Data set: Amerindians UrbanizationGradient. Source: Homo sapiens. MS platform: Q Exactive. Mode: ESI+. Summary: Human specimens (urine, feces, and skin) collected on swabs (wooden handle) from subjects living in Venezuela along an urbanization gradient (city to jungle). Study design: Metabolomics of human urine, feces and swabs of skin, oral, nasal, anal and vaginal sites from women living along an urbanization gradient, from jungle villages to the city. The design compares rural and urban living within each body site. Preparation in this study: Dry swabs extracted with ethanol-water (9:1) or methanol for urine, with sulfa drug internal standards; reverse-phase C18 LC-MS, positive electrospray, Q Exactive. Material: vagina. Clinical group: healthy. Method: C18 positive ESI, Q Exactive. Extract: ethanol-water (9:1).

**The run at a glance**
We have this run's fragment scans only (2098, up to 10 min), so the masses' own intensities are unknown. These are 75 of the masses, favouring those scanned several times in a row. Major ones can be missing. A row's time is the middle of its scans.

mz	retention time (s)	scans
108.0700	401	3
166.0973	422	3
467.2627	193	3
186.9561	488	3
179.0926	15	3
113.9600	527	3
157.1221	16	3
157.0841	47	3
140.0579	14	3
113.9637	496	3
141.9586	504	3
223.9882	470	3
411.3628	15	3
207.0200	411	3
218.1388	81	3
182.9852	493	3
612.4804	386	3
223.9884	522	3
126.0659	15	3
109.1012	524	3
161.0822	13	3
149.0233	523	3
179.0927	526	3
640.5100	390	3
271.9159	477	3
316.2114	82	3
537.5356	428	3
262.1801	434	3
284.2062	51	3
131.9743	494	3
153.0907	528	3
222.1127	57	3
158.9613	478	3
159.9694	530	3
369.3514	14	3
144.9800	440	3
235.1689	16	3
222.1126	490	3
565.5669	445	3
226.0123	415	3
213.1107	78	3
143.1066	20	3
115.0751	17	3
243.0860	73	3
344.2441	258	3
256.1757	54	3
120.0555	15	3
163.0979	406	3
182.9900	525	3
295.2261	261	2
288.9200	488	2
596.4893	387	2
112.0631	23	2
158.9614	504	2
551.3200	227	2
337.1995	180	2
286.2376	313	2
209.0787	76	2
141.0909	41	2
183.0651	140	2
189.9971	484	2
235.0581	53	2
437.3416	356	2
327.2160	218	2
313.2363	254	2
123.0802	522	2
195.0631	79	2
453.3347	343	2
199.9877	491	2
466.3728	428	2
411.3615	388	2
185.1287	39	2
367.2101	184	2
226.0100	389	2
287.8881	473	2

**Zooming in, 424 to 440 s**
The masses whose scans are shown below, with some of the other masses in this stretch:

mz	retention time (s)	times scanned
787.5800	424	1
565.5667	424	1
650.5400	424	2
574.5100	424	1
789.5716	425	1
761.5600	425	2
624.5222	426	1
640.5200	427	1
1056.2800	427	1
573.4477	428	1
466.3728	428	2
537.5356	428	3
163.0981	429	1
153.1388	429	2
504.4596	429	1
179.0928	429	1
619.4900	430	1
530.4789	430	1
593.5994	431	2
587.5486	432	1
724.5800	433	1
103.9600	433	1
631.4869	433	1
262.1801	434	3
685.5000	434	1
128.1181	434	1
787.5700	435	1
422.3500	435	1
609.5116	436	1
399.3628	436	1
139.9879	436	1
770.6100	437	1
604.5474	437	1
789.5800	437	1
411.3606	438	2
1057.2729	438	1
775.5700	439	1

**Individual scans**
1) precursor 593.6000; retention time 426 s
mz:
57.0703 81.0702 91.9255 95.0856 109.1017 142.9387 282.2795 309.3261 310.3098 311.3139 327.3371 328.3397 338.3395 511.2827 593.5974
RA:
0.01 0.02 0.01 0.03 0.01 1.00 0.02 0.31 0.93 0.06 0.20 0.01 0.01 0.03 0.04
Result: The ion is C38H77N2O2+. Likely class: Fatty Acyls.
Peak formulas, by exact mass: 309.3261 C20H41N2+; 310.3098 C20H40NO+; 327.3371 C20H43N2O+; 593.5974 C38H77N2O2+ precursor

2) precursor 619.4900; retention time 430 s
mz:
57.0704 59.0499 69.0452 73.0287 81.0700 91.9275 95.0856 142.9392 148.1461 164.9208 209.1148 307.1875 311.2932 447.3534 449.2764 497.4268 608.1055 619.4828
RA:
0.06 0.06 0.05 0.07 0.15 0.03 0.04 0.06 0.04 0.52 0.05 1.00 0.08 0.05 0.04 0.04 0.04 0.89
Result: By mass alone: 81.0700 C6H9+, 73.0287 C3H5O2+, 59.0499 C3H7O+, 57.0704 C4H9+.

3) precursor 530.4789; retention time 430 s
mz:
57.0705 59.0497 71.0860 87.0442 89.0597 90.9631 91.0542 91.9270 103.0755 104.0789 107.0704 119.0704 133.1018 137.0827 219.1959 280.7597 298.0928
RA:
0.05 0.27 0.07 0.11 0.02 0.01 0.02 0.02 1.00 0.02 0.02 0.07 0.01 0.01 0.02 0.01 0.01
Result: Formula candidates: C31H64NO5+, score 0.87. The first would be C31H60O5 as [M+NH4]+. Assuming C31H64NO5+: peaks explained: 119.0704 C5H11O3+, 103.0755 C5H11O2+, 87.0442 C4H7O2+, 71.0860 C5H11+, 59.0497 C3H7O+, 57.0705 C4H9+.

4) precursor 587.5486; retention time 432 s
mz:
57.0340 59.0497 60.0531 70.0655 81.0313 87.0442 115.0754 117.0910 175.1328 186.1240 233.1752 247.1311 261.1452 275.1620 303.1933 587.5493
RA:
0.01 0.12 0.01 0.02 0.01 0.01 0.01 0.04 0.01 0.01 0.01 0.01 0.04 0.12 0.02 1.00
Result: Best ion formula, uncertain: C36H72N2NaO2+. Another ion of the same compound would help confirm this.

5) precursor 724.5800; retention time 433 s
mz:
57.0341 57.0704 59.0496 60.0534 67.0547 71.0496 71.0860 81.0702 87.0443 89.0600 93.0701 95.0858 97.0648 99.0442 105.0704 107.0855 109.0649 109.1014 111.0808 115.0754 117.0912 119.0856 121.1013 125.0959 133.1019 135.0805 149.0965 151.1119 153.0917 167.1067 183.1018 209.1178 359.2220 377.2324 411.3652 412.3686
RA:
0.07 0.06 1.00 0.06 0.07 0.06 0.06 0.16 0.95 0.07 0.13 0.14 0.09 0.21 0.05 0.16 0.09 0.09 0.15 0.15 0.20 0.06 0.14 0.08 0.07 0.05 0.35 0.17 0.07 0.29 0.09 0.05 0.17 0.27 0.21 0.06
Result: By mass alone: 149.0965 C10H13O+, 119.0856 C9H11+, 109.1014 C8H13+, 107.0855 C8H11+, 105.0704 C8H9+, 95.0858 C7H11+, 93.0701 C7H9+, 89.0600 C4H9O2+, 87.0443 C4H7O2+, 81.0702 C6H9+, 71.0860 C5H11+, 71.0496 C4H7O+, 67.0547 C5H7+, 59.0496 C3H7O+, 57.0704 C4H9+, 57.0341 C3H5O+.

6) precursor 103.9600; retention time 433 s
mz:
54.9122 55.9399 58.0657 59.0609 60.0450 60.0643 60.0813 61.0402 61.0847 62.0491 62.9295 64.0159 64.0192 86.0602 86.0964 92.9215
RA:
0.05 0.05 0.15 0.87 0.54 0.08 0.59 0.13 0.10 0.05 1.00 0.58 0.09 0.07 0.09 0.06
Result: Unknown.

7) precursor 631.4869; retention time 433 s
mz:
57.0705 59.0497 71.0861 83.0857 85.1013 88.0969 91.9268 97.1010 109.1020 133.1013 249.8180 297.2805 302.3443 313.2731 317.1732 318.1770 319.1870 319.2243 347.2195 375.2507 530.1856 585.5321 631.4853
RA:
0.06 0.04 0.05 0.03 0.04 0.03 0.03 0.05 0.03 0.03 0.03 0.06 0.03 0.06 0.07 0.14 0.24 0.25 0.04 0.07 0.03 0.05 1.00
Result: By mass alone: 109.1020 C8H13+, 97.1010 C7H13+, 85.1013 C6H13+, 83.0857 C6H11+, 71.0861 C5H11+, 59.0497 C3H7O+, 57.0705 C4H9+. Formula candidates: C34H67N2O8+, score 0.08.

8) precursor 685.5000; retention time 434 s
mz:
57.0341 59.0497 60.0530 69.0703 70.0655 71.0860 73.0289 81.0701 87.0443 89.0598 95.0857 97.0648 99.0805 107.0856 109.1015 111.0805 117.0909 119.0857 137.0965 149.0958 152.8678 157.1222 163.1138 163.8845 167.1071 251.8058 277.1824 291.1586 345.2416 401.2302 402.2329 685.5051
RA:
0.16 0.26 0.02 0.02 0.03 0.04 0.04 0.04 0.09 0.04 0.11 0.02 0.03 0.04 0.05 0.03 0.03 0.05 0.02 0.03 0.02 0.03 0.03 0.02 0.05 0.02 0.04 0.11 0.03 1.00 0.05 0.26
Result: By mass alone: 109.1015 C8H13+, 95.0857 C7H11+, 87.0443 C4H7O2+, 59.0497 C3H7O+, 57.0341 C3H5O+. Formula candidates: C37H69N2O9+, score 0.14.

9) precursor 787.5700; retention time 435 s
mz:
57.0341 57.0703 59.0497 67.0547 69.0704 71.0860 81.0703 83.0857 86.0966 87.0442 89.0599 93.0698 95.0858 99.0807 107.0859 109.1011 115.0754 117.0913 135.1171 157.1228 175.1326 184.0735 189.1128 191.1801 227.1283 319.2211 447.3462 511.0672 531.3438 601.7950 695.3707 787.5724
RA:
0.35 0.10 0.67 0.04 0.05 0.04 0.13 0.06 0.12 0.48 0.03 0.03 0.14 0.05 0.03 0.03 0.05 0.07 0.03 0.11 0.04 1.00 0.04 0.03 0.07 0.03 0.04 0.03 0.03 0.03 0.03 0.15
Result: By mass alone: 157.1228 C9H17O2+, 95.0858 C7H11+, 87.0442 C4H7O2+, 86.0966 C5H12N+, 83.0857 C6H11+, 81.0703 C6H9+, 59.0497 C3H7O+, 57.0703 C4H9+, 57.0341 C3H5O+.

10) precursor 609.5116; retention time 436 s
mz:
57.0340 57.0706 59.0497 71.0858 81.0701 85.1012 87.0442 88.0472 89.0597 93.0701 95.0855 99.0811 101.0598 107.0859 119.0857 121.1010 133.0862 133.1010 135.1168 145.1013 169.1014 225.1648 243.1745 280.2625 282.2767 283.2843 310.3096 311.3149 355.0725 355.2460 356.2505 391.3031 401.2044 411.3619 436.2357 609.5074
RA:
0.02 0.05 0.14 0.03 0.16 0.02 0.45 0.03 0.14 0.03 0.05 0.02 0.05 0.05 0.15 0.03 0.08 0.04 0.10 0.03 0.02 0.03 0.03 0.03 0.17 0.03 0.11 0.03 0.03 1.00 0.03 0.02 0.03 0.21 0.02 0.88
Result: Best ion formula, uncertain: C37H69O6+. Another ion of the same compound would help confirm this.
Peak formulas, by exact mass: 57.0706 C4H9+; 59.0497 C3H7O+; 81.0701 C6H9+; 87.0442 C4H7O2+; 95.0855 C7H11+; 101.0598 C5H9O2+; 107.0859 C8H11+; 119.0857 C9H11+; 135.1168 C10H15+; 355.2460 C20H35O5+; 609.5074 C37H69O6+ precursor

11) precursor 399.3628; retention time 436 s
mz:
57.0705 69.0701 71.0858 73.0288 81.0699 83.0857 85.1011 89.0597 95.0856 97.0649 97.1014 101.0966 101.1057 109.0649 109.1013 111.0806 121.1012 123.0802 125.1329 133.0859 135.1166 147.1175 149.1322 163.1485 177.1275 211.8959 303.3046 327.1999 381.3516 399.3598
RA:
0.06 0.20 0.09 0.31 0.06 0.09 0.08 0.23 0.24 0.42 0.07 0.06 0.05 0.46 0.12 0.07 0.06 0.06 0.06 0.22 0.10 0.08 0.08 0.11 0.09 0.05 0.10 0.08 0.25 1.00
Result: Ion C28H47O+, likely [M+H]+ of C28H46O; structure open. Likely class: Steroids and steroid derivatives.
Peak formulas, by exact mass: 57.0705 C4H9+; 69.0701 C5H9+; 71.0858 C5H11+; 81.0699 C6H9+; 83.0857 C6H11+; 85.1011 C6H13+; 95.0856 C7H11+; 97.0649 C6H9O+; 97.1014 C7H13+; 101.0966 C6H13O+; 109.0649 C7H9O+; 109.1013 C8H13+; 111.0806 C7H11O+; 125.1329 C9H17+; 135.1166 C10H15+; 147.1175 C11H15+; 149.1322 C11H17+; 163.1485 C12H19+; 177.1275 C12H17O+; 303.3046 C22H39+; 381.3516 C28H45+; 399.3598 C28H47O+ precursor
Chance of each structure for C28H46O [M+H]+: campest-4-en-3-one, CC(C)C(C)CCC(C)C1CCC2C3CCC4=CC(=O)CCC4(C)C3CCC12C (8%); CC(C)CCCC(C)C1CCC2C3C(C)C=C4CC(=O)CCC4(C)C3CCC12C (4%); not listed (88%)

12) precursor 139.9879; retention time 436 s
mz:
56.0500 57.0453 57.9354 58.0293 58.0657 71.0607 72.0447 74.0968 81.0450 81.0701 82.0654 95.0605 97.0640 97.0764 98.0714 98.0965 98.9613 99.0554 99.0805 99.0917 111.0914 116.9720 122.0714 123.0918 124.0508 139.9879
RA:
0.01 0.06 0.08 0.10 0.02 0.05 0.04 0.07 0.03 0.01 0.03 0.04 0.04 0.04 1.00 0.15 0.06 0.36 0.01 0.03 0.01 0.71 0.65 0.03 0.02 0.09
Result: Likely inorganic or metal-containing ion. This scan alone may not settle the call.

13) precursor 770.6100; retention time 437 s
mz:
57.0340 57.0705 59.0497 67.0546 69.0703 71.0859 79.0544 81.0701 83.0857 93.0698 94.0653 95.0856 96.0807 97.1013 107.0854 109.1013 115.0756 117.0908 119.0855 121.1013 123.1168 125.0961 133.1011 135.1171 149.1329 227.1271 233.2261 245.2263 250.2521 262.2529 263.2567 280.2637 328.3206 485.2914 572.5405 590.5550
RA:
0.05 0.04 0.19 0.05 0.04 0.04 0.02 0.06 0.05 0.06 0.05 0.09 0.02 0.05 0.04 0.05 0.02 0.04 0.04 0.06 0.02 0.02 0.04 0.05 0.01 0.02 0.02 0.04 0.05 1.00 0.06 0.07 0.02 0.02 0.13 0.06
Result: Ion C44H84NO9+, likely [M+H]+ of C44H83NO9; structure open. Likely class: Sphingolipids.
Peak formulas, by exact mass: 57.0340 C3H5O+; 59.0497 C3H7O+; 67.0546 C5H7+; 71.0859 C5H11+; 81.0701 C6H9+; 83.0857 C6H11+; 93.0698 C7H9+; 94.0653 C6H8N+; 95.0856 C7H11+; 97.1013 C7H13+; 107.0854 C8H11+; 109.1013 C8H13+; 119.0855 C9H11+; 135.1171 C10H15+; 250.2521 C17H32N+; 262.2529 C18H32N+; 280.2637 C18H34NO+; 572.5405 C38H70NO2+; 590.5550 C38H72NO3+

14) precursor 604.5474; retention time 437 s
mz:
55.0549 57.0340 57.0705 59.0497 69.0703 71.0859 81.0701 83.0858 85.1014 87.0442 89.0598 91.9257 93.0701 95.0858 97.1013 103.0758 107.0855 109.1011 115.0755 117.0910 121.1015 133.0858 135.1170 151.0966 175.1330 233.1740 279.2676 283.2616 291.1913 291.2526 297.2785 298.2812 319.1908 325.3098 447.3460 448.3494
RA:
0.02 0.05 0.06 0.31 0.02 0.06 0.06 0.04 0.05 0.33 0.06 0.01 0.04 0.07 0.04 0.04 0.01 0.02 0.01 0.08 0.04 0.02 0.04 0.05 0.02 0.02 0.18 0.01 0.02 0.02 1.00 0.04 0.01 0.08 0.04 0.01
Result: By mass alone: 95.0858 C7H11+, 89.0598 C4H9O2+, 87.0442 C4H7O2+, 81.0701 C6H9+, 71.0859 C5H11+, 59.0497 C3H7O+, 57.0705 C4H9+, 57.0340 C3H5O+. Formula candidates: C35H74NO6+, score 0.30.

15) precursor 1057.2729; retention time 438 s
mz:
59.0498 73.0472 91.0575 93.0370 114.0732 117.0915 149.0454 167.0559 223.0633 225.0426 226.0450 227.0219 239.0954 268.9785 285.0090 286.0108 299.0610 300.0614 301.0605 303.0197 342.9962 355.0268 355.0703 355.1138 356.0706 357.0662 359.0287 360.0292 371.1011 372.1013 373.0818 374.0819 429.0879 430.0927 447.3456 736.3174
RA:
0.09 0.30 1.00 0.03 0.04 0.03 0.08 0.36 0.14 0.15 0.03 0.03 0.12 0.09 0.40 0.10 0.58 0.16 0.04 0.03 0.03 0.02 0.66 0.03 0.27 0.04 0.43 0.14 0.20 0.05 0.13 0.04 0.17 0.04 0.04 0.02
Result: Likely siloxane background ion.

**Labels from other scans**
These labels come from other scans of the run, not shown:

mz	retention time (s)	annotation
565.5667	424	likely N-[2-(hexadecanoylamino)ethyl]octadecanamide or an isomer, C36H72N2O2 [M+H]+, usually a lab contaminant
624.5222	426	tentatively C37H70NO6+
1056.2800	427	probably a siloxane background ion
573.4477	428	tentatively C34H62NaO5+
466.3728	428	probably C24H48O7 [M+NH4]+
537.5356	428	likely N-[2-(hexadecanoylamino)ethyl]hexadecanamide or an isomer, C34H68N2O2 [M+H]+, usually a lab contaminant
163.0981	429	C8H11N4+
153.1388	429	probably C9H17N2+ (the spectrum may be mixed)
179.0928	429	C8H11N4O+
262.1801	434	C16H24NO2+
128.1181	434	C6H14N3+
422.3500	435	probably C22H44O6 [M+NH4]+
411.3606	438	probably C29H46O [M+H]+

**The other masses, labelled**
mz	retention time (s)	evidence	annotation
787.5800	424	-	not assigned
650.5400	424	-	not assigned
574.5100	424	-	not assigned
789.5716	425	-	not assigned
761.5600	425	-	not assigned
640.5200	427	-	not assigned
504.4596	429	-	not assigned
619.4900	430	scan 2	not assigned
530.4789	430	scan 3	not assigned
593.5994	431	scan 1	C38H77N2O2+
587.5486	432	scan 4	tentatively C36H72N2NaO2+
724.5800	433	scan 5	not assigned
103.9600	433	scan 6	not assigned
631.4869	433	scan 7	not assigned
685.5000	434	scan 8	not assigned
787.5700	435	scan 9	not assigned
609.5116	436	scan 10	tentatively C37H69O6+
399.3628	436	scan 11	probably C28H46O [M+H]+
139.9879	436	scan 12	probably an inorganic or metal-containing ion
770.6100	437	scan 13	probably C44H83NO9 [M+H]+
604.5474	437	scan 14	not assigned
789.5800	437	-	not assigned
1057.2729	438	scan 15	probably a siloxane background ion
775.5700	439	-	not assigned